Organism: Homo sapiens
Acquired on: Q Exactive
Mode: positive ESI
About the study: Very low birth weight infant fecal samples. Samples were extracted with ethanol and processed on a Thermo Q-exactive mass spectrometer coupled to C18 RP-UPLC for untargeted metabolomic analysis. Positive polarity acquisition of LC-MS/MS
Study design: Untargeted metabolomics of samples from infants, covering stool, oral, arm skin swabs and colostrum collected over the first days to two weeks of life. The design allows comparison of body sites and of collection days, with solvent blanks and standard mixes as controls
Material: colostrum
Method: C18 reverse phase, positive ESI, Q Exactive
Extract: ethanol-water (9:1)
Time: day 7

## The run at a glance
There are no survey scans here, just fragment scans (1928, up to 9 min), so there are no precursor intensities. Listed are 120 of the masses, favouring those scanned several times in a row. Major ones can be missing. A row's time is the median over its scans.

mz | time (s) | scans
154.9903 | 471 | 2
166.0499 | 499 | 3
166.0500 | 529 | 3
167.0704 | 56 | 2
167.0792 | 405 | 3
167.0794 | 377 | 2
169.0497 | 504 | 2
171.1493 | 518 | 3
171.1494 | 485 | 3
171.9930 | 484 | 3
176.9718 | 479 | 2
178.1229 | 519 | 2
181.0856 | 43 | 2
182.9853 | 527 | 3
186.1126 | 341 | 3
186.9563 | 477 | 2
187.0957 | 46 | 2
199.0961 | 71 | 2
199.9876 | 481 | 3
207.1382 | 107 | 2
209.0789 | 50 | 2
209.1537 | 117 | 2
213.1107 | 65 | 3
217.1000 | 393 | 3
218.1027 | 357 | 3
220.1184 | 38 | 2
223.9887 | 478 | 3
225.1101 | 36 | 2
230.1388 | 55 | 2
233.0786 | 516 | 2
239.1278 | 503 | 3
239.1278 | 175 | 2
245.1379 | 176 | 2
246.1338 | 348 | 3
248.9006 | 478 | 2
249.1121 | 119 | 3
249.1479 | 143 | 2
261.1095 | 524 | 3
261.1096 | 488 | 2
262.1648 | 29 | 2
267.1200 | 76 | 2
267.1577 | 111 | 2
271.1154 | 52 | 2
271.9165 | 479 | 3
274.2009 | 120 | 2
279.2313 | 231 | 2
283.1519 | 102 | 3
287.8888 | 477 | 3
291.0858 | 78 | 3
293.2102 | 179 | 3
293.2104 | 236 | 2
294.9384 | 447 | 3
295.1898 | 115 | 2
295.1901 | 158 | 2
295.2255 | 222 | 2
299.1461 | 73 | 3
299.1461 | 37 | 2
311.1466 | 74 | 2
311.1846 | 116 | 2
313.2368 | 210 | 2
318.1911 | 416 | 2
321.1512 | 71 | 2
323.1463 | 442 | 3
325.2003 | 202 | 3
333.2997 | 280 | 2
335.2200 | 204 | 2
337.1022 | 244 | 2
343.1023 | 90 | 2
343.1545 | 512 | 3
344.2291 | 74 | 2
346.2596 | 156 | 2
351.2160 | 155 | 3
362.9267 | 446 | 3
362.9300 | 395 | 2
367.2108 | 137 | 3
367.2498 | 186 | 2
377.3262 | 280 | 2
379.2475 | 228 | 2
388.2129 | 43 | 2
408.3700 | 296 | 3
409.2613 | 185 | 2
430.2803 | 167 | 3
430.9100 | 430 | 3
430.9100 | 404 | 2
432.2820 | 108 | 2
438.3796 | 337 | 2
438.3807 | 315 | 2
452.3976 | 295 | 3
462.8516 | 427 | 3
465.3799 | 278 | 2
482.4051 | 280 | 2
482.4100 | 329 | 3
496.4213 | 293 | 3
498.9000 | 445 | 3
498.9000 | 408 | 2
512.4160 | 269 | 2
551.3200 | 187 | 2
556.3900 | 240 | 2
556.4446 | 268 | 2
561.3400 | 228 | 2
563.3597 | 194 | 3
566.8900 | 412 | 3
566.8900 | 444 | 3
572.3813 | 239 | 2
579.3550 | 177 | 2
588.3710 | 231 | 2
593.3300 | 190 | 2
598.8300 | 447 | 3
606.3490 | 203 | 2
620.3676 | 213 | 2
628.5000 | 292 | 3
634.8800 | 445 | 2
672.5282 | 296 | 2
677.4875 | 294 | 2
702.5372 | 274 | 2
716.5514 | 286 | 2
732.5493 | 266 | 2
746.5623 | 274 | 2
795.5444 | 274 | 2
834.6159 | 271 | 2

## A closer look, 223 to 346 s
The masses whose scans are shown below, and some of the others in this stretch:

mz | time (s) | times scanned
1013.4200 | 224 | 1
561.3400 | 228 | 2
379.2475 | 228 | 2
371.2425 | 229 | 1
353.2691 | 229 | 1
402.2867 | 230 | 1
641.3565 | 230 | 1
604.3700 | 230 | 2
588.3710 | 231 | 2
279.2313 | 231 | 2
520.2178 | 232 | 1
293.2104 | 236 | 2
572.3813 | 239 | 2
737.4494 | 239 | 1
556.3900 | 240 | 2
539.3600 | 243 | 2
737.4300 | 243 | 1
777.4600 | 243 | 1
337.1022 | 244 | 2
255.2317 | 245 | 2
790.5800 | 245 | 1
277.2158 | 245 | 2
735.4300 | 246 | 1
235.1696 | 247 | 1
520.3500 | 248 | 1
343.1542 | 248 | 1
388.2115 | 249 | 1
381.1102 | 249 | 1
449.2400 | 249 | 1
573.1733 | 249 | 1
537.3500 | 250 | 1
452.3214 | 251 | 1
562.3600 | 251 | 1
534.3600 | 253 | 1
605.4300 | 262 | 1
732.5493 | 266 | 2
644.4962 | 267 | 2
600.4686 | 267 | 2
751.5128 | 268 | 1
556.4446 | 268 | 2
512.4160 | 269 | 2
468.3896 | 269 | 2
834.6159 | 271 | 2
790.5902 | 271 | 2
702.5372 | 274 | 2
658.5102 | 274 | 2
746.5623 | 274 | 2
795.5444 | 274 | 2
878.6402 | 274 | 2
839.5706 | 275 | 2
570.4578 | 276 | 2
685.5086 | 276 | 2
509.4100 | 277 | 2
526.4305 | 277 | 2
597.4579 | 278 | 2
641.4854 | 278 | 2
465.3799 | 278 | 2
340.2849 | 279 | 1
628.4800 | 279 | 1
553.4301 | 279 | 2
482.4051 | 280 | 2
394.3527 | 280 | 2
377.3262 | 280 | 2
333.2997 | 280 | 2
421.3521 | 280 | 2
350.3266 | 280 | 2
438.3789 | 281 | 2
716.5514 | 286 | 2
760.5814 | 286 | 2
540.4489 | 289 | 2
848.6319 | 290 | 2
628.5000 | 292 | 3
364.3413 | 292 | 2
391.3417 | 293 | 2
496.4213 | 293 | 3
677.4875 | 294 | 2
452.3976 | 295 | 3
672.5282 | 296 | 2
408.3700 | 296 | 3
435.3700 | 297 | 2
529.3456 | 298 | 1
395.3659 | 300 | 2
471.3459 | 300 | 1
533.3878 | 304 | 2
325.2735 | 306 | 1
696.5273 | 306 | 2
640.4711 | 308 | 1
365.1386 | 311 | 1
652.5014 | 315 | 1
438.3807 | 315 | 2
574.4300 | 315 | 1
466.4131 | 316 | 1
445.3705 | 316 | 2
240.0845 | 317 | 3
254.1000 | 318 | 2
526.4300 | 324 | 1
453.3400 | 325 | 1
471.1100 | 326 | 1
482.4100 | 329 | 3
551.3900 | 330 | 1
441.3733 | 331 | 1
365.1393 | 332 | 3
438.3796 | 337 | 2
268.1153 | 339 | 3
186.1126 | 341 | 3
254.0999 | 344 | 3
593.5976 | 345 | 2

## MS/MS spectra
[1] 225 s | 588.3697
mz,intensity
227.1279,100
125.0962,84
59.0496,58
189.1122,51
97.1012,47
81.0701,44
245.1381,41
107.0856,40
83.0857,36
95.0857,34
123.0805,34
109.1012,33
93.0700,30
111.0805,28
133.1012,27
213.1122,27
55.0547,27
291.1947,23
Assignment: Ranked ion formulas (unconfirmed): C37H50NO5+ 0.52. If C37H50NO5+: assigned product ions: 291.1947 C18H27O3+, 245.1381 C12H21O5+, 227.1279 C12H19O4+, 213.1122 C11H17O4+, 189.1122 C9H17O4+, 133.1012 C10H13+, 111.0805 C7H11O+, 109.1012 C8H13+, 107.0856 C8H11+, 97.1012 C7H13+, 95.0857 C7H11+, 93.0700 C7H9+, 83.0857 C6H11+, 81.0701 C6H9+, 59.0496 C3H7O+, 55.0547 C4H7+.

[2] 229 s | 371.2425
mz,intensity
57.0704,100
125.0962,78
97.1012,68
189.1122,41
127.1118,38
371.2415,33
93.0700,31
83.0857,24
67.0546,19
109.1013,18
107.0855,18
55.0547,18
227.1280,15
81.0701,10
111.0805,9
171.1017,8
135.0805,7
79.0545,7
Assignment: Best ion formula, uncertain: C20H35O6+. Confidence 0.88.
Peaks:
- m/z 371.2415 precursor
- m/z 227.1280 C12H19O4+
- m/z 189.1122 C9H17O4+
- m/z 171.1017 C9H15O3+
- m/z 127.1118 C8H15O+
- m/z 111.0805 C7H11O+
- m/z 109.1013 C8H13+
- m/z 107.0855 C8H11+
- m/z 97.1012 C7H13+
- m/z 93.0700 C7H9+
- m/z 83.0857 C6H11+
- m/z 81.0701 C6H9+
- m/z 79.0545 C6H7+
- m/z 67.0546 C5H7+
- m/z 57.0704 C4H9+
- m/z 55.0547 C4H7+

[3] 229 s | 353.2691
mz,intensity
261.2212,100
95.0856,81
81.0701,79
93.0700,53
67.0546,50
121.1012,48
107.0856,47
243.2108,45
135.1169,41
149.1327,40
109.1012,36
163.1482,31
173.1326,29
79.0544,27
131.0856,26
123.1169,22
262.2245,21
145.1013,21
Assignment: A weak lead: MG 18:3, C21H36O4, [M+H]+. Confidence 0.57.
Peaks:
- m/z 261.2212 C18H29O+
- m/z 243.2108 C18H27+
- m/z 173.1326 C13H17+
- m/z 163.1482 C12H19+
- m/z 149.1327 C11H17+
- m/z 145.1013 C11H13+
- m/z 135.1169 C10H15+
- m/z 131.0856 C10H11+
- m/z 123.1169 C9H15+
- m/z 109.1012 C8H13+
- m/z 107.0856 C8H11+
- m/z 95.0856 C7H11+
- m/z 93.0700 C7H9+
- m/z 81.0701 C6H9+
- m/z 79.0544 C6H7+
- m/z 67.0546 C5H7+

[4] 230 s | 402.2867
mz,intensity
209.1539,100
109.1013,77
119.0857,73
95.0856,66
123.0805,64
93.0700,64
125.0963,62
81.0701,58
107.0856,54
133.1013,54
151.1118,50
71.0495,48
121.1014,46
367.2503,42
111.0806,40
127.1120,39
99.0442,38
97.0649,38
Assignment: C21H40NO6+; most likely C21H36O6 as [M+NH4]+. No structure assigned. Confidence 0.75.
Peaks:
- m/z 367.2503 C21H35O5+
- m/z 209.1539 C13H21O2+
- m/z 151.1118 C10H15O+
- m/z 133.1013 C10H13+
- m/z 127.1120 C8H15O+
- m/z 119.0857 C9H11+
- m/z 111.0806 C7H11O+
- m/z 109.1013 C8H13+
- m/z 107.0856 C8H11+
- m/z 99.0442 C5H7O2+
- m/z 97.0649 C6H9O+
- m/z 95.0856 C7H11+
- m/z 93.0700 C7H9+
- m/z 81.0701 C6H9+
- m/z 71.0495 C4H7O+

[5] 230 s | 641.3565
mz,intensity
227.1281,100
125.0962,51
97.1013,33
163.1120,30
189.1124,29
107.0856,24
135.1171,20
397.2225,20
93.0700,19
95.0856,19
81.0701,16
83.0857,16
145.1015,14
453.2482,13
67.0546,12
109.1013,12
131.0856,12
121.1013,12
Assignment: Best ion formula, uncertain: C33H53O12+. Another ion of the same compound would help confirm this. Confidence 0.63.
Peaks:
- m/z 453.2482 C24H37O8+
- m/z 397.2225 C21H33O7+
- m/z 227.1281 C12H19O4+
- m/z 189.1124 C9H17O4+
- m/z 163.1120 C11H15O+
- m/z 145.1015 C11H13+
- m/z 135.1171 C10H15+
- m/z 131.0856 C10H11+
- m/z 109.1013 C8H13+
- m/z 107.0856 C8H11+
- m/z 97.1013 C7H13+
- m/z 95.0856 C7H11+
- m/z 93.0700 C7H9+
- m/z 83.0857 C6H11+
- m/z 81.0701 C6H9+
- m/z 67.0546 C5H7+

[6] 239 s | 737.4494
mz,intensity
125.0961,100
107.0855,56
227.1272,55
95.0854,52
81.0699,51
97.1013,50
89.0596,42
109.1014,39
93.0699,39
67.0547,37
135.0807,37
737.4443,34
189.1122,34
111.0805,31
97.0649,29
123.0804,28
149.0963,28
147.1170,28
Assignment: Best ion formula, uncertain: C40H65O12+. Confidence 0.87.
Peaks:
- m/z 737.4443 precursor
- m/z 227.1272 C12H19O4+
- m/z 189.1122 C9H17O4+
- m/z 149.0963 C10H13O+
- m/z 147.1170 C11H15+
- m/z 111.0805 C7H11O+
- m/z 109.1014 C8H13+
- m/z 107.0855 C8H11+
- m/z 97.1013 C7H13+
- m/z 97.0649 C6H9O+
- m/z 95.0854 C7H11+
- m/z 93.0699 C7H9+
- m/z 89.0596 C4H9O2+
- m/z 81.0699 C6H9+
- m/z 67.0547 C5H7+

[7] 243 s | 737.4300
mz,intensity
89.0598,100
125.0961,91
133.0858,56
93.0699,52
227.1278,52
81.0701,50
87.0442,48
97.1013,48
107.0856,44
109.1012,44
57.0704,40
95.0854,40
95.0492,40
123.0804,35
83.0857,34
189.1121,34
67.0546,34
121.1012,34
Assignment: Ranked ion formulas (unconfirmed): C36H65O15+ 0.23. Small ions: 109.1012 C8H13+, 107.0856 C8H11+, 97.1013 C7H13+, 95.0854 C7H11+, 93.0699 C7H9+, 89.0598 C4H9O2+, 87.0442 C4H7O2+, 83.0857 C6H11+, 81.0701 C6H9+, 67.0546 C5H7+, 57.0704 C4H9+.

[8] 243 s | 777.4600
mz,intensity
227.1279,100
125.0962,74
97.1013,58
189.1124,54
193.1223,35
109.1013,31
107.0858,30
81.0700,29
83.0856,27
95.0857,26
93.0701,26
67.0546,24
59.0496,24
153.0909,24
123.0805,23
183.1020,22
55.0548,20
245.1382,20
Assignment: Small ions: 109.1013 C8H13+, 107.0858 C8H11+, 97.1013 C7H13+, 95.0857 C7H11+, 93.0701 C7H9+, 83.0856 C6H11+, 81.0700 C6H9+, 67.0546 C5H7+, 59.0496 C3H7O+, 55.0548 C4H7+.

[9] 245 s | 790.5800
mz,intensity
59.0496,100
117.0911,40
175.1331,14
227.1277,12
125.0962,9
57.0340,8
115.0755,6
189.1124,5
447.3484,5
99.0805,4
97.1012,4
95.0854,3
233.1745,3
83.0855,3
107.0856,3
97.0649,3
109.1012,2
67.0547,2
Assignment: Small ions: 115.0755 C6H11O2+, 59.0496 C3H7O+, 57.0340 C3H5O+.

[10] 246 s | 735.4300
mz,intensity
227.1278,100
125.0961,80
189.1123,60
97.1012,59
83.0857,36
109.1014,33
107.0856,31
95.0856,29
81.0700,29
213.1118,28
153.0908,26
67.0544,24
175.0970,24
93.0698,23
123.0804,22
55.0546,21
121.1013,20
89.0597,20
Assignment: Ranked ion formulas (unconfirmed): C40H63O12+ 0.55. If right, neutral C40H62O12, [M+H]+. If C40H63O12+: assigned ions: 227.1278 C12H19O4+, 213.1118 C11H17O4+, 189.1123 C9H17O4+, 175.0970 C8H15O4+, 153.0908 C9H13O2+, 109.1014 C8H13+, 107.0856 C8H11+, 97.1012 C7H13+, 95.0856 C7H11+, 93.0698 C7H9+, 89.0597 C4H9O2+, 83.0857 C6H11+, 81.0700 C6H9+, 67.0544 C5H7+, 55.0546 C4H7+.

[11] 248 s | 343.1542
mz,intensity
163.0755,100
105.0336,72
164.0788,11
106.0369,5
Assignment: Tentatively Di(propylene glycol) dibenzoate, CC(COCC(C)OC(=O)c1ccccc1)OC(=O)c1ccccc1 (C20H22O5, [M+H]+). Confidence 0.61.
Peaks:
- m/z 163.0755 C10H11O2+
- m/z 105.0336 C7H5O+
Structure candidates for C20H22O5 [M+H]+, most likely first:
- Di(propylene glycol) dibenzoate, CC(COCC(C)OC(=O)c1ccccc1)OC(=O)c1ccccc1, p=0.61
- 2-(2-benzoyloxypropoxy)propyl benzoate, CC(COC(=O)c1ccccc1)OCC(C)OC(=O)c1ccccc1, p=0.11
- 3-(3-benzoyloxypropoxy)propyl benzoate, O=C(OCCCOCCCOC(=O)c1ccccc1)c1ccccc1, p=0.10
- 2-(1-benzoyloxypropan-2-yloxy)propyl benzoate, CC(COC(=O)c1ccccc1)OC(C)COC(=O)c1ccccc1, p=0.09
- something else, p=0.09

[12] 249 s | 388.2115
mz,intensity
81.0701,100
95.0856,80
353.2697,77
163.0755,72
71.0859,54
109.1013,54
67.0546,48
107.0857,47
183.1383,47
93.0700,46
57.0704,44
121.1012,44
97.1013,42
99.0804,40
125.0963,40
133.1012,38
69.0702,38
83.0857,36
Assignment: Composition C22H30NO5+; not identified further. This scan alone may not settle the call. Confidence 0.96.
Peaks:
- m/z 183.1383 C11H19O2+
- m/z 163.0755 C10H11O2+
- m/z 133.1012 C10H13+
- m/z 109.1013 C8H13+
- m/z 107.0857 C8H11+
- m/z 99.0804 C6H11O+
- m/z 97.1013 C7H13+
- m/z 95.0856 C7H11+
- m/z 93.0700 C7H9+
- m/z 83.0857 C6H11+
- m/z 81.0701 C6H9+
- m/z 71.0859 C5H11+
- m/z 69.0702 C5H9+
- m/z 67.0546 C5H7+
- m/z 57.0704 C4H9+

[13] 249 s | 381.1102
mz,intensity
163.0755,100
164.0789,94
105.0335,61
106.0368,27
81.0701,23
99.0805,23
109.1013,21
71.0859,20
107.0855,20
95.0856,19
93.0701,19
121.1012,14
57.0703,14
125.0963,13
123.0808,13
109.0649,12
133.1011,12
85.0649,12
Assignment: Appears at about the same time as scan 11, and together they fit one molecule, C20H22O5, as [M+H]+ there and [M+K]+ here. That would make the ion C20H22KO5+.
Peaks:
- m/z 163.0755 C10H11O2+
- m/z 133.1011 C10H13+
- m/z 109.1013 C8H13+
- m/z 109.0649 C7H9O+
- m/z 107.0855 C8H11+
- m/z 105.0335 C7H5O+
- m/z 99.0805 C6H11O+
- m/z 95.0856 C7H11+
- m/z 93.0701 C7H9+
- m/z 85.0649 C5H9O+
- m/z 81.0701 C6H9+
- m/z 71.0859 C5H11+
- m/z 57.0703 C4H9+

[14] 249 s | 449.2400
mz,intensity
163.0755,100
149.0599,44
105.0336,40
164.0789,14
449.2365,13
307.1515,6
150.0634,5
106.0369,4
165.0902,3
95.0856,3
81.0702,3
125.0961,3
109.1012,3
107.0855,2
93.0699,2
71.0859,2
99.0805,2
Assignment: Best ion formula, uncertain: C22H33N4O6+. The call may need more than this one scan. Confidence 0.58.
Peaks:
- m/z 449.2365 precursor
- m/z 163.0755 C10H11O2+
- m/z 149.0599 C9H9O2+
- m/z 105.0336 C7H5O+

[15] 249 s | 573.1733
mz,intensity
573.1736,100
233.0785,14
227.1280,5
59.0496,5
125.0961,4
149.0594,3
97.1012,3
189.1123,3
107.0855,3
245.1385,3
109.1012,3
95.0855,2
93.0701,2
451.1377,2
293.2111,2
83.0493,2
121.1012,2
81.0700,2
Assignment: C30H30NaO10+; most likely C30H30O10 as [M+Na]+. No structure assigned. This scan alone may not settle the call. Confidence 0.75.
Peaks:
- m/z 573.1736 precursor
- m/z 245.1385 C12H21O5+
- m/z 233.0785 C11H14NaO4+
- m/z 227.1280 C12H19O4+
- m/z 189.1123 C9H17O4+
- m/z 149.0594 C9H9O2+
- m/z 109.1012 C8H13+
- m/z 107.0855 C8H11+
- m/z 97.1012 C7H13+
- m/z 95.0855 C7H11+
- m/z 93.0701 C7H9+
- m/z 83.0493 C5H7O+
- m/z 81.0700 C6H9+
- m/z 59.0496 C3H7O+
Structure candidates for C30H30O10 [M+Na]+, most likely first:
- O=C(OCCOCCOC(=O)c1ccccc1C(=O)OCCOCCOC(=O)c1ccccc1)c1ccccc1 (in silico), p=0.16
- something else, p=0.84

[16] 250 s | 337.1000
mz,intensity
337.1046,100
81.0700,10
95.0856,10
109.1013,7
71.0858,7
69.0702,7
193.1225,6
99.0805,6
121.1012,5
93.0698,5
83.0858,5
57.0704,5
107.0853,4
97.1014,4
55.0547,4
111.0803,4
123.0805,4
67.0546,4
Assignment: Ranked ion formulas (unconfirmed): C21H18ClO2+ 0.19. Small ions: 109.1013 C8H13+, 107.0853 C8H11+, 97.1014 C7H13+, 95.0856 C7H11+, 93.0698 C7H9+, 83.0858 C6H11+, 81.0700 C6H9+, 71.0858 C5H11+, 69.0702 C5H9+, 67.0546 C5H7+, 57.0704 C4H9+, 55.0547 C4H7+.

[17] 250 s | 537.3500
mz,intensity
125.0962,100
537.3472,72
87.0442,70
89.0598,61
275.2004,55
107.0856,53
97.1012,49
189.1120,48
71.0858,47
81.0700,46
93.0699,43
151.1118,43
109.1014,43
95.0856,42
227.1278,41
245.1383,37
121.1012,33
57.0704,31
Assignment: Small ions: 109.1014 C8H13+, 107.0856 C8H11+, 97.1012 C7H13+, 95.0856 C7H11+, 93.0699 C7H9+, 89.0598 C4H9O2+, 87.0442 C4H7O2+, 81.0700 C6H9+, 71.0858 C5H11+, 57.0704 C4H9+.

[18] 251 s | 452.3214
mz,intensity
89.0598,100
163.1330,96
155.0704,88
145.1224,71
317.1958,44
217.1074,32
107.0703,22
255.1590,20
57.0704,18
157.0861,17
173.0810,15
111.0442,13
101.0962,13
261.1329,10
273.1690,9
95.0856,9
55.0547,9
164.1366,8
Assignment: Tentatively Bis[2-(2-butoxyethoxy)ethyl] hexandioate, CCCCOCCOCCOC(=O)CCCCC(=O)OCCOCCOCCCC (C22H42O8, [M+NH4]+). Confidence 0.70.
Peaks:
- m/z 217.1074 C10H17O5+
- m/z 173.0810 C8H13O4+
- m/z 163.1330 C8H19O3+
- m/z 157.0861 C8H13O3+
- m/z 155.0704 C8H11O3+
- m/z 145.1224 C8H17O2+
- m/z 111.0442 C6H7O2+
- m/z 107.0703 C4H11O3+
- m/z 101.0962 C6H13O+
- m/z 95.0856 C7H11+
- m/z 89.0598 C4H9O2+
- m/z 57.0704 C4H9+
- m/z 55.0547 C4H7+
Structure candidates for C22H42O8 [M+NH4]+, most likely first:
- Bis[2-(2-butoxyethoxy)ethyl] hexandioate, CCCCOCCOCCOC(=O)CCCCC(=O)OCCOCCOCCCC, p=0.70
- bis[2-(2-butoxyethoxy)ethyl] 2-propylpropanedioate, CCCCOCCOCCOC(=O)C(CCC)C(=O)OCCOCCOCCCC, p=0.03
- something else, p=0.27

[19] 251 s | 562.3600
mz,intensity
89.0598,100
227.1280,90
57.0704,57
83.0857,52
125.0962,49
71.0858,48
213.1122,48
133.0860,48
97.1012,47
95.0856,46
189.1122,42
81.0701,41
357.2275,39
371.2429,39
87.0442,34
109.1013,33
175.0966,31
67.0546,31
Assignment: Best ion formula, uncertain: C28H52NO10+.
Peaks:
- m/z 371.2429 C20H35O6+
- m/z 357.2275 C19H33O6+
- m/z 227.1280 C12H19O4+
- m/z 213.1122 C11H17O4+
- m/z 189.1122 C9H17O4+
- m/z 175.0966 C8H15O4+
- m/z 133.0860 C6H13O3+
- m/z 109.1013 C8H13+
- m/z 97.1012 C7H13+
- m/z 95.0856 C7H11+
- m/z 89.0598 C4H9O2+
- m/z 87.0442 C4H7O2+
- m/z 83.0857 C6H11+
- m/z 81.0701 C6H9+
- m/z 71.0858 C5H11+
- m/z 67.0546 C5H7+
- m/z 57.0704 C4H9+

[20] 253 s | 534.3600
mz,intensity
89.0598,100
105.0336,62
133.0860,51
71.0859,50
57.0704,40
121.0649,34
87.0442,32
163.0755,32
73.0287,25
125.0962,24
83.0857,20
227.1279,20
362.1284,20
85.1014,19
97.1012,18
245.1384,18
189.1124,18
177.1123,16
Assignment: Best ion formula, uncertain: C27H52NO9+.
Peaks:
- m/z 245.1384 C12H21O5+
- m/z 227.1279 C12H19O4+
- m/z 189.1124 C9H17O4+
- m/z 177.1123 C8H17O4+
- m/z 163.0755 C10H11O2+
- m/z 133.0860 C6H13O3+
- m/z 121.0649 C8H9O+
- m/z 105.0336 C7H5O+
- m/z 97.1012 C7H13+
- m/z 89.0598 C4H9O2+
- m/z 87.0442 C4H7O2+
- m/z 85.1014 C6H13+
- m/z 83.0857 C6H11+
- m/z 73.0287 C3H5O2+
- m/z 71.0859 C5H11+
- m/z 57.0704 C4H9+

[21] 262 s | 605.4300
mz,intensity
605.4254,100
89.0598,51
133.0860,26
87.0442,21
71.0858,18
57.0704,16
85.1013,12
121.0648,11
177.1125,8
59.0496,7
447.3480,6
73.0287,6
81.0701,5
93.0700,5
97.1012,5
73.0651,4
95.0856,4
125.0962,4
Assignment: Small ions: 97.1012 C7H13+, 95.0856 C7H11+, 93.0700 C7H9+, 89.0598 C4H9O2+, 87.0442 C4H7O2+, 85.1013 C6H13+, 81.0701 C6H9+, 73.0651 C4H9O+, 73.0287 C3H5O2+, 71.0858 C5H11+, 59.0496 C3H7O+, 57.0704 C4H9+.

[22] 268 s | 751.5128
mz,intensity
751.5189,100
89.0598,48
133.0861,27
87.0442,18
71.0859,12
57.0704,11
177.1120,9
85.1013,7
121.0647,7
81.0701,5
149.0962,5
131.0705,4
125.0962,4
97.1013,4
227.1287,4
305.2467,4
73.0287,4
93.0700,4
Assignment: Ranked ion formulas (unconfirmed): C39H76O11P+ 0.26. Small ions: 133.0861 C6H13O3+, 131.0705 C6H11O3+, 97.1013 C7H13+, 93.0700 C7H9+, 89.0598 C4H9O2+, 87.0442 C4H7O2+, 85.1013 C6H13+, 81.0701 C6H9+, 73.0287 C3H5O2+, 71.0859 C5H11+, 57.0704 C4H9+.

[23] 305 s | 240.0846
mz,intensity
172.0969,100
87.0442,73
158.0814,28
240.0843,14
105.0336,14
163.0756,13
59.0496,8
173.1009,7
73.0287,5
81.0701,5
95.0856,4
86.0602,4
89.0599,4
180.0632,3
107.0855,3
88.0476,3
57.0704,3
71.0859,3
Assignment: Small ions: 158.0814 C7H12NO3+, 87.0442 C4H7O2+, 73.0287 C3H5O2+, 59.0496 C3H7O+.

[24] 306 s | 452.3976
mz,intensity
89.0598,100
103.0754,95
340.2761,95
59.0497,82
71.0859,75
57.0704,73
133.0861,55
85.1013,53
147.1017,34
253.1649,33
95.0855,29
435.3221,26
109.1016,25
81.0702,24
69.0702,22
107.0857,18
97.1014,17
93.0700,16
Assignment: Best ion formula, uncertain: C24H54NO6+. Confidence 0.64.
Peaks:
- m/z 253.1649 C11H25O6+
- m/z 147.1017 C7H15O3+
- m/z 109.1016 C8H13+
- m/z 107.0857 C8H11+
- m/z 103.0754 C5H11O2+
- m/z 97.1014 C7H13+
- m/z 95.0855 C7H11+
- m/z 93.0700 C7H9+
- m/z 85.1013 C6H13+
- m/z 81.0702 C6H9+
- m/z 71.0859 C5H11+
- m/z 69.0702 C5H9+
- m/z 59.0497 C3H7O+
- m/z 57.0704 C4H9+
Structure candidates for C24H50O6 [M+NH4]+, most likely first:
- CCCCCCCCCCCCCOCCOCCOCCOCCOCCOC, p=0.26
- CCCCCCCCCCCCCCOCCOCCOCCOCCOCCO, p=0.05
- something else, p=0.69

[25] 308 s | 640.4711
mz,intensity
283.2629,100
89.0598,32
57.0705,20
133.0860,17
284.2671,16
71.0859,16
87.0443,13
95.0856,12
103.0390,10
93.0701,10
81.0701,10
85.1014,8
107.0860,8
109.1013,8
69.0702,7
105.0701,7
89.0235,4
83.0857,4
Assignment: Small ions: 109.1013 C8H13+, 107.0860 C8H11+, 105.0701 C8H9+, 103.0390 C4H7O3+, 95.0856 C7H11+, 93.0701 C7H9+, 89.0598 C4H9O2+, 87.0443 C4H7O2+, 85.1014 C6H13+, 81.0701 C6H9+, 71.0859 C5H11+, 69.0702 C5H9+, 57.0705 C4H9+.

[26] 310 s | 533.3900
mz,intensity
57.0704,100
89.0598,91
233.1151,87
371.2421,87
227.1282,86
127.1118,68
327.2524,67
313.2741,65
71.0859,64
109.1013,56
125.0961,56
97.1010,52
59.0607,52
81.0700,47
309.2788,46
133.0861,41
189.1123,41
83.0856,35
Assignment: Best ion formula, uncertain: C28H54NO8+.

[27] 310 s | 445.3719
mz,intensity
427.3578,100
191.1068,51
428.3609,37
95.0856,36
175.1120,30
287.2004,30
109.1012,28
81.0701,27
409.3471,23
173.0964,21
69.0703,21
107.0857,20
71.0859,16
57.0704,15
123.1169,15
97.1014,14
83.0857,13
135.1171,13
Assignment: Small ions: 135.1171 C10H15+, 123.1169 C9H15+, 109.1012 C8H13+, 107.0857 C8H11+, 97.1014 C7H13+, 95.0856 C7H11+, 83.0857 C6H11+, 81.0701 C6H9+, 71.0859 C5H11+, 69.0703 C5H9+, 57.0704 C4H9+.

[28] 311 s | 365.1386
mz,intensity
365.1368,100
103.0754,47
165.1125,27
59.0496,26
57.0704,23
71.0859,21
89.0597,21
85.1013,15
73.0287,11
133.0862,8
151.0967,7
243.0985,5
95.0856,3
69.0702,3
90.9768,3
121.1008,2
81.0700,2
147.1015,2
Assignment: Ranked ion formulas (unconfirmed): C22H21O5+ 0.85. If C22H21O5+: fragments: 103.0754 C5H11O2+, 95.0856 C7H11+, 85.1013 C6H13+, 81.0700 C6H9+, 73.0287 C3H5O2+, 71.0859 C5H11+, 69.0702 C5H9+, 59.0496 C3H7O+, 57.0704 C4H9+.

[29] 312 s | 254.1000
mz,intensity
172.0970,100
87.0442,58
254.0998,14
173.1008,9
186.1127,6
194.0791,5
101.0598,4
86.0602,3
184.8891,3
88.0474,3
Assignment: Tentatively 2-[acetyl(2-acetyloxyethyl)amino]ethyl acetate, CC(=O)OCCN(CCOC(C)=O)C(C)=O (C10H17NO5, [M+Na]+). Confidence 0.65.
Peaks:
- m/z 254.0998 precursor
- m/z 194.0791 C8H13NNaO3+
- m/z 186.1127 C9H16NO3+
- m/z 172.0970 C8H14NO3+
- m/z 101.0598 C5H9O2+
- m/z 87.0442 C4H7O2+
Structure candidates for C10H17NO5 [M+Na]+, most likely first:
- 2-[acetyl(2-acetyloxyethyl)amino]ethyl acetate, CC(=O)OCCN(CCOC(C)=O)C(C)=O, p=0.65
- something else, p=0.35

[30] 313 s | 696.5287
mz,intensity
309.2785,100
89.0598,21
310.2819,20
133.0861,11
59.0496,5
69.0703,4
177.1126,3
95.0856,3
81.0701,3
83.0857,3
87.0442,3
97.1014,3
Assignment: [M+NH4]+ of C36H70O11; a weak lead is CCCCCCCCC=CCCCCCCCC(=O)OCCOCCOCCOCCOCCOCCOCCOCCOCCO or something close to it. Confidence 0.65. Likely class: Fatty Acyls.
Peaks:
- m/z 309.2785 C20H37O2+
- m/z 133.0861 C6H13O3+
- m/z 89.0598 C4H9O2+
- m/z 59.0496 C3H7O+

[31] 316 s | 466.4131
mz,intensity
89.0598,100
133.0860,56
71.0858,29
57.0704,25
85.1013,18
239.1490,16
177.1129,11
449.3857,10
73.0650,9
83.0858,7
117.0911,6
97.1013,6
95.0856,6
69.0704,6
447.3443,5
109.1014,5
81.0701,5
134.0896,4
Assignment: [M+NH4]+ of C25H52O6; a weak lead is CCCCCCCCCCCCCCCOCCOCCOCCOCCOCCO or something close to it. Confidence 0.54.
Peaks:
- m/z 449.3857 C25H53O6+
- m/z 239.1490 C10H23O6+
- m/z 117.0911 C6H13O2+
- m/z 109.1014 C8H13+
- m/z 97.1013 C7H13+
- m/z 95.0856 C7H11+
- m/z 85.1013 C6H13+
- m/z 83.0858 C6H11+
- m/z 81.0701 C6H9+
- m/z 73.0650 C4H9O+
- m/z 71.0858 C5H11+
- m/z 69.0704 C5H9+
- m/z 57.0704 C4H9+

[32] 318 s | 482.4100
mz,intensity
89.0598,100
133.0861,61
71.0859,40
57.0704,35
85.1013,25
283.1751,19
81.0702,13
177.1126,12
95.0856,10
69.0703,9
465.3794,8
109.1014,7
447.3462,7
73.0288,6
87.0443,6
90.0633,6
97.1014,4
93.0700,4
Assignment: Small ions: 133.0861 C6H13O3+, 109.1014 C8H13+, 95.0856 C7H11+, 89.0598 C4H9O2+, 87.0443 C4H7O2+, 85.1013 C6H13+, 81.0702 C6H9+, 73.0288 C3H5O2+, 71.0859 C5H11+, 69.0703 C5H9+, 57.0704 C4H9+.

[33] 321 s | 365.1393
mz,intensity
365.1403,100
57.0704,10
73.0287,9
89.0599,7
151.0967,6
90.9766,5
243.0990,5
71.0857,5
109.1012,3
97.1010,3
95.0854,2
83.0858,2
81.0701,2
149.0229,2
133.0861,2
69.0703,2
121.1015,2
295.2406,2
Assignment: Ranked ion formulas (unconfirmed): C22H21O5+ 0.60. If C22H21O5+: assigned product ions: 149.0229 C8H5O3+, 109.1012 C8H13+, 97.1010 C7H13+, 95.0854 C7H11+, 83.0858 C6H11+, 81.0701 C6H9+, 73.0287 C3H5O2+, 71.0857 C5H11+, 69.0703 C5H9+, 57.0704 C4H9+.

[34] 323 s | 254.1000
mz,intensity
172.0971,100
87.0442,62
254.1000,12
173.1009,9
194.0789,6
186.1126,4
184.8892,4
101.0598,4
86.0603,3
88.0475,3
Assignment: Tentatively 2-[acetyl(2-acetyloxyethyl)amino]ethyl acetate, CC(=O)OCCN(CCOC(C)=O)C(C)=O (C10H17NO5, [M+Na]+). Confidence 0.65.
Peaks:
- m/z 254.1000 precursor
- m/z 194.0789 C8H13NNaO3+
- m/z 186.1126 C9H16NO3+
- m/z 172.0971 C8H14NO3+
- m/z 87.0442 C4H7O2+
Structure candidates for C10H17NO5 [M+Na]+, most likely first:
- 2-[acetyl(2-acetyloxyethyl)amino]ethyl acetate, CC(=O)OCCN(CCOC(C)=O)C(C)=O, p=0.65
- something else, p=0.35

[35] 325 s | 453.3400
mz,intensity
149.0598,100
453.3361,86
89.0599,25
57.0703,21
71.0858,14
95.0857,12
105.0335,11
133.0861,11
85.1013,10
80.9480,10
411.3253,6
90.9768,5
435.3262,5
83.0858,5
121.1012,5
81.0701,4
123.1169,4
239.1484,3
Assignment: Ranked ion formulas (unconfirmed): C23H49O8+ 0.48. Small ions: 133.0861 C6H13O3+, 95.0857 C7H11+, 89.0599 C4H9O2+, 85.1013 C6H13+, 71.0858 C5H11+, 57.0703 C4H9+.

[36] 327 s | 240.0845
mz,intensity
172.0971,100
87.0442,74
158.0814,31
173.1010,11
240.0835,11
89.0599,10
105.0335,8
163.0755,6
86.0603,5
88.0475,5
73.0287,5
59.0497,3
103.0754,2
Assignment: C9H15NNaO5+; most likely C9H15NO5 as [M+Na]+. No structure assigned. Another ion of the same compound would help confirm this. Confidence 0.77.
Peaks:
- m/z 240.0835 precursor
- m/z 172.0971 C8H14NO3+
- m/z 158.0814 C7H12NO3+
- m/z 105.0335 C7H5O+
- m/z 89.0599 C4H9O2+
- m/z 87.0442 C4H7O2+
- m/z 86.0603 C4H8NO+
- m/z 73.0287 C3H5O2+

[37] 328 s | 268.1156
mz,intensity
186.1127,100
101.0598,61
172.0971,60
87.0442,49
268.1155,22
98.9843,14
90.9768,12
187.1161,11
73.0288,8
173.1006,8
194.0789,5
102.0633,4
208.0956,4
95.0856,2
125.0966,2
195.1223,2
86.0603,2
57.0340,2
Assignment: C11H19NNaO5+; most likely C11H19NO5 as [M+Na]+. No structure assigned. Confidence 0.82. Likely class: Carboxylic acids and derivatives. Another ion of the same compound would help confirm this.
Peaks:
- m/z 268.1155 precursor
- m/z 194.0789 C8H13NNaO3+
- m/z 186.1127 C9H16NO3+
- m/z 172.0971 C8H14NO3+
- m/z 101.0598 C5H9O2+
- m/z 87.0442 C4H7O2+
- m/z 73.0288 C3H5O2+

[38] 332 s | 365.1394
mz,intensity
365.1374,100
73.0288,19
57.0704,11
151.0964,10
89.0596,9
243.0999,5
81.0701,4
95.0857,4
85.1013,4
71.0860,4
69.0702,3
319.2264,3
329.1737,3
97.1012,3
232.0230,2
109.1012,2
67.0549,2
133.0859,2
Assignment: Ranked ion formulas (unconfirmed): C22H21O5+ 0.42. Small ions: 109.1012 C8H13+, 97.1012 C7H13+, 95.0857 C7H11+, 89.0596 C4H9O2+, 85.1013 C6H13+, 81.0701 C6H9+, 73.0288 C3H5O2+, 71.0860 C5H11+, 69.0702 C5H9+, 67.0549 C5H7+, 57.0704 C4H9+.

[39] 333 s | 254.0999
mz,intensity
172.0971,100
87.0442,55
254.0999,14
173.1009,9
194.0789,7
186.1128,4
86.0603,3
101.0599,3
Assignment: Tentatively 2-[acetyl(2-acetyloxyethyl)amino]ethyl acetate, CC(=O)OCCN(CCOC(C)=O)C(C)=O (C10H17NO5, [M+Na]+). Confidence 0.65. Likely class: Carboxylic acids and derivatives.
Peaks:
- m/z 254.0999 precursor
- m/z 194.0789 C8H13NNaO3+
- m/z 172.0971 C8H14NO3+
- m/z 87.0442 C4H7O2+
Structure candidates for C10H17NO5 [M+Na]+, most likely first:
- 2-[acetyl(2-acetyloxyethyl)amino]ethyl acetate, CC(=O)OCCN(CCOC(C)=O)C(C)=O, p=0.65
- something else, p=0.35

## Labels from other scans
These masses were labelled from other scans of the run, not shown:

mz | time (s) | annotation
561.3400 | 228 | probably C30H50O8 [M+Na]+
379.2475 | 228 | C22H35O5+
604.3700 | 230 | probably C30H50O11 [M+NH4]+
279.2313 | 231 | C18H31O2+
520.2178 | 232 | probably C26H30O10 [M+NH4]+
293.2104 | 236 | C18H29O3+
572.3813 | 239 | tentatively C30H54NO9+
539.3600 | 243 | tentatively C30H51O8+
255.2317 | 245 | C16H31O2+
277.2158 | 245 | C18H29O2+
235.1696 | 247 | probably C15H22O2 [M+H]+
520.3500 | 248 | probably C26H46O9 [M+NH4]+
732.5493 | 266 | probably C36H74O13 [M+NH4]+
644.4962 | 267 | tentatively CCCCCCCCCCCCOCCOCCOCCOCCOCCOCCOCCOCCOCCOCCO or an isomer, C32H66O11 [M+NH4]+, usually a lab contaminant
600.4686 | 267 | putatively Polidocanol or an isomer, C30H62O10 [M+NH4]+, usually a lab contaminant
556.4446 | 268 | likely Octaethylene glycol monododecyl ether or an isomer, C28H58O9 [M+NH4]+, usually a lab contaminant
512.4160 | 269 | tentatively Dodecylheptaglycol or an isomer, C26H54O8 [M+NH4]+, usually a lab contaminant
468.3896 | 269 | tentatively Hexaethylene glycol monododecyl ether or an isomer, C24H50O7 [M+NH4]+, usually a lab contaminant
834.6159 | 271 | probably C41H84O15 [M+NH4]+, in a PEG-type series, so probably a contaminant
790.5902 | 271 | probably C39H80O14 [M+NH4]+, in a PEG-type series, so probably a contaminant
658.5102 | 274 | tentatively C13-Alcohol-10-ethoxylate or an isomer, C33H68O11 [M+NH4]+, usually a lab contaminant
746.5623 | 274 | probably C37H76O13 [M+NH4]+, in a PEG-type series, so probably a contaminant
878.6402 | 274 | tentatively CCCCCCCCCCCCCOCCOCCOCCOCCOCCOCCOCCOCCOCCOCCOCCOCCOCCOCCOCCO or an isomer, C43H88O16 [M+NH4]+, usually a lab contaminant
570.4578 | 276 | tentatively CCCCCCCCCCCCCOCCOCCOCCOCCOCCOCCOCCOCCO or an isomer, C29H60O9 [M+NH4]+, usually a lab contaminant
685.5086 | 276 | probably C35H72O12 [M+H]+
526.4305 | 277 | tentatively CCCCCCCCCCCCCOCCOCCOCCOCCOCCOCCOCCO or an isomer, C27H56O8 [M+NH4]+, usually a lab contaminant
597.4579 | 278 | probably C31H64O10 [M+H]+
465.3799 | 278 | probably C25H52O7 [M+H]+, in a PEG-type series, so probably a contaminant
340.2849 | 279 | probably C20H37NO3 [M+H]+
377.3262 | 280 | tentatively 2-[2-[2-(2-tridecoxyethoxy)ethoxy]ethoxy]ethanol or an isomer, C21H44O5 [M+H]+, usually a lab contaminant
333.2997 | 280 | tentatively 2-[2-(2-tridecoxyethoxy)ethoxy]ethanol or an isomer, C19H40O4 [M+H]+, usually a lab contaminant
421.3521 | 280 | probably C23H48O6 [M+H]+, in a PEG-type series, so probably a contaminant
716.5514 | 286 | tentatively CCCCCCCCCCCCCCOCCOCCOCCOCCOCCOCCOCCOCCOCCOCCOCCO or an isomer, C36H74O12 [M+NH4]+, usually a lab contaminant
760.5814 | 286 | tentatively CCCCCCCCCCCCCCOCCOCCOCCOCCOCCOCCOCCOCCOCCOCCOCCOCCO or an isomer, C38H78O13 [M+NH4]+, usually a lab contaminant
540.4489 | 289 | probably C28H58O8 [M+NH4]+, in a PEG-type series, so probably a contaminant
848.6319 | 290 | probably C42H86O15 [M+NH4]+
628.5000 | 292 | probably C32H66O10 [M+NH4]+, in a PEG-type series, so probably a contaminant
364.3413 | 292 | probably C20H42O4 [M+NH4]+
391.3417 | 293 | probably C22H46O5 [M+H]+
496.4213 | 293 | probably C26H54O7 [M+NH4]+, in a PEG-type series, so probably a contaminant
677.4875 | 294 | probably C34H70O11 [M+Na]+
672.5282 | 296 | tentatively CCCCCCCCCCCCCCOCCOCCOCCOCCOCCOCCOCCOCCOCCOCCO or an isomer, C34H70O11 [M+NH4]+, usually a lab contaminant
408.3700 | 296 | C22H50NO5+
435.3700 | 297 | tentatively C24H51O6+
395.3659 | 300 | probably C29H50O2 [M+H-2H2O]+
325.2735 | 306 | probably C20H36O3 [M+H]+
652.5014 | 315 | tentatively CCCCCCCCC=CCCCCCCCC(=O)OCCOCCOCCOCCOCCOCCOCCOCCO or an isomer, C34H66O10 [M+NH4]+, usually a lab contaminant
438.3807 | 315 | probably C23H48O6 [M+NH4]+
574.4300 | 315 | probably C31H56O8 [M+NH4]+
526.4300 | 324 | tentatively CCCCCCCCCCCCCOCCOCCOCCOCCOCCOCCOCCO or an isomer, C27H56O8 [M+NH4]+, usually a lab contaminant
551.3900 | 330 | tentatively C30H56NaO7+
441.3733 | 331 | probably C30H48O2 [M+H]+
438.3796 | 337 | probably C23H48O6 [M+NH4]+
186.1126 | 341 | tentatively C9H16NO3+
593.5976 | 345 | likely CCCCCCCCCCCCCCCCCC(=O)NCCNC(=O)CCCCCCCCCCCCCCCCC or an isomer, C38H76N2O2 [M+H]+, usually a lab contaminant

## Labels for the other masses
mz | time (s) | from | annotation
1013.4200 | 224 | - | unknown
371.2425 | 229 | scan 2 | tentatively C20H35O6+
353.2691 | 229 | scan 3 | tentatively MG 18:3, C21H36O4 [M+H]+
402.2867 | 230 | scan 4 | probably C21H36O6 [M+NH4]+
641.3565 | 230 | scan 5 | tentatively C33H53O12+
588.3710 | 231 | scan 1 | unknown
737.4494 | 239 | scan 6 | tentatively C40H65O12+
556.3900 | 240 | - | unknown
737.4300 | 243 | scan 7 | unknown
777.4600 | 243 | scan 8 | unknown
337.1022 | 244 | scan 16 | unknown
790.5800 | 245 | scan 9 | unknown
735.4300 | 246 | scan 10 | unknown
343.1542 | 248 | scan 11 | tentatively Di(propylene glycol) dibenzoate, C20H22O5 [M+H]+, usually a lab contaminant
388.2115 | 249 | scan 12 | probably C22H30NO5+
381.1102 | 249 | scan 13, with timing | probably [M+K]+ of the molecule that gives 343.1542 (tentatively Di(propylene glycol) dibenzoate), usually a lab contaminant
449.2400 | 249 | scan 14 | tentatively C22H33N4O6+
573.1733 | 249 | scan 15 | probably C30H30O10 [M+Na]+
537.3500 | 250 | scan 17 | unknown
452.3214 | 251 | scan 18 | tentatively Bis[2-(2-butoxyethoxy)ethyl] hexandioate, C22H42O8 [M+NH4]+, usually a lab contaminant
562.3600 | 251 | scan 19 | tentatively C28H52NO10+
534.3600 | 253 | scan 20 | tentatively C27H52NO9+
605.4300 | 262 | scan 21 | unknown
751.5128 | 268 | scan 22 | unknown
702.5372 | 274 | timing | probably [M+NH4]+ of the molecule that gives 685.5086 (C35H72O12)
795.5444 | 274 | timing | probably [M+Na]+ of the molecule that gives 790.5902 (C39H80O14), in a PEG-type series, so probably a contaminant
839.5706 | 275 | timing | probably [M+Na]+ of the molecule that gives 834.6159 (C41H84O15), in a PEG-type series, so probably a contaminant
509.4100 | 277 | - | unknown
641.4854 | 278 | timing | probably [M+H]+ of the molecule that gives 658.5102 (tentatively C13-Alcohol-10-ethoxylate or an isomer), usually a lab contaminant
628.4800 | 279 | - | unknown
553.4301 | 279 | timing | probably [M+H]+ of the molecule that gives 570.4578 (tentatively CCCCCCCCCCCCCOCCOCCOCCOCCOCCOCCOCCOCCO or an isomer), usually a lab contaminant
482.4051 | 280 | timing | probably [M+NH4]+ of the molecule that gives 465.3799 (C25H52O7), in a PEG-type series, so probably a contaminant
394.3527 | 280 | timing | probably [M+NH4]+ of the molecule that gives 377.3262 (C21H44O5), usually a lab contaminant
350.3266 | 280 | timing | probably [M+NH4]+ of the molecule that gives 333.2997 (tentatively 2-[2-(2-tridecoxyethoxy)ethoxy]ethanol or an isomer), usually a lab contaminant
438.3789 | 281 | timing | probably [M+NH4]+ of the molecule that gives 421.3521 (C23H48O6), in a PEG-type series, so probably a contaminant
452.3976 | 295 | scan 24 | tentatively C24H54NO6+
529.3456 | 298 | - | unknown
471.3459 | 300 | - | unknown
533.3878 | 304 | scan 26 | perhaps an isotope peak of C28H54NO8+
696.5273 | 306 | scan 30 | tentatively CCCCCCCCC=CCCCCCCCC(=O)OCCOCCOCCOCCOCCOCCOCCOCCOCCO or an isomer, C36H70O11 [M+NH4]+, usually a lab contaminant
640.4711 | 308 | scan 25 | unknown
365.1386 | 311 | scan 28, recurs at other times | unknown (perhaps background, or a peak's tail)
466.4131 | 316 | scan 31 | tentatively CCCCCCCCCCCCCCCOCCOCCOCCOCCOCCO or an isomer, C25H52O6 [M+NH4]+, usually a lab contaminant
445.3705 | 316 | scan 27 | unknown
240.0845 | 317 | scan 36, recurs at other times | probably C9H15NO5 [M+Na]+ (perhaps background, or a peak's tail)
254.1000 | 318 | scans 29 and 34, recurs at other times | tentatively 2-[acetyl(2-acetyloxyethyl)amino]ethyl acetate, C10H17NO5 [M+Na]+, usually a lab contaminant (perhaps background, or a peak's tail)
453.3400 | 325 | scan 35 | unknown
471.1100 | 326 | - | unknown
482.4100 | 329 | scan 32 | unknown
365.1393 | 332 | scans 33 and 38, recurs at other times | unknown (perhaps background, or a peak's tail)
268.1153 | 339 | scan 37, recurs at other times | probably C11H19NO5 [M+Na]+ (perhaps background, or a peak's tail)
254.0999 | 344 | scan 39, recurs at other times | tentatively 2-[acetyl(2-acetyloxyethyl)amino]ethyl acetate, C10H17NO5 [M+Na]+, usually a lab contaminant (perhaps background, or a peak's tail)

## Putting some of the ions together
- At 248 s, 2 masses probably come from one molecule, tentatively Di(propylene glycol) dibenzoate (C20H22O5), usually a lab contaminant: 343.1542 [M+H]+ and 381.1102 [M+K]+.
- At 271 s, 2 masses probably come from one molecule, C41H84O15, in a PEG-type series, so probably a contaminant: 834.6159 [M+NH4]+ and 839.5706 [M+Na]+.
- At 271 s, 2 masses probably come from one molecule, C39H80O14, in a PEG-type series, so probably a contaminant: 790.5902 [M+NH4]+ and 795.5444 [M+Na]+.
- At 274 s, 2 masses probably come from one molecule, tentatively C13-Alcohol-10-ethoxylate or an isomer (C33H68O11), usually a lab contaminant: 658.5102 [M+NH4]+ and 641.4854 [M+H]+.
- At 276 s, 2 masses probably come from one molecule, tentatively CCCCCCCCCCCCCOCCOCCOCCOCCOCCOCCOCCOCCO or an isomer (C29H60O9), usually a lab contaminant: 570.4578 [M+NH4]+ and 553.4301 [M+H]+.
- At 276 s, 2 masses probably come from one molecule, C35H72O12: 685.5086 [M+H]+ and 702.5372 [M+NH4]+.
- At 278 s, 2 masses probably come from one molecule, C25H52O7, in a PEG-type series, so probably a contaminant: 465.3799 [M+H]+ and 482.4051 [M+NH4]+.
- At 280 s, 2 masses probably come from one molecule, tentatively 2-[2-[2-(2-tridecoxyethoxy)ethoxy]ethoxy]ethanol or an isomer (C21H44O5), usually a lab contaminant: 377.3262 [M+H]+ and 394.3527 [M+NH4]+.
- At 280 s, 2 masses probably come from one molecule, tentatively 2-[2-(2-tridecoxyethoxy)ethoxy]ethanol or an isomer (C19H40O4), usually a lab contaminant: 333.2997 [M+H]+ and 350.3266 [M+NH4]+.
- At 280 s, 2 masses probably come from one molecule, C23H48O6, in a PEG-type series, so probably a contaminant: 421.3521 [M+H]+ and 438.3789 [M+NH4]+.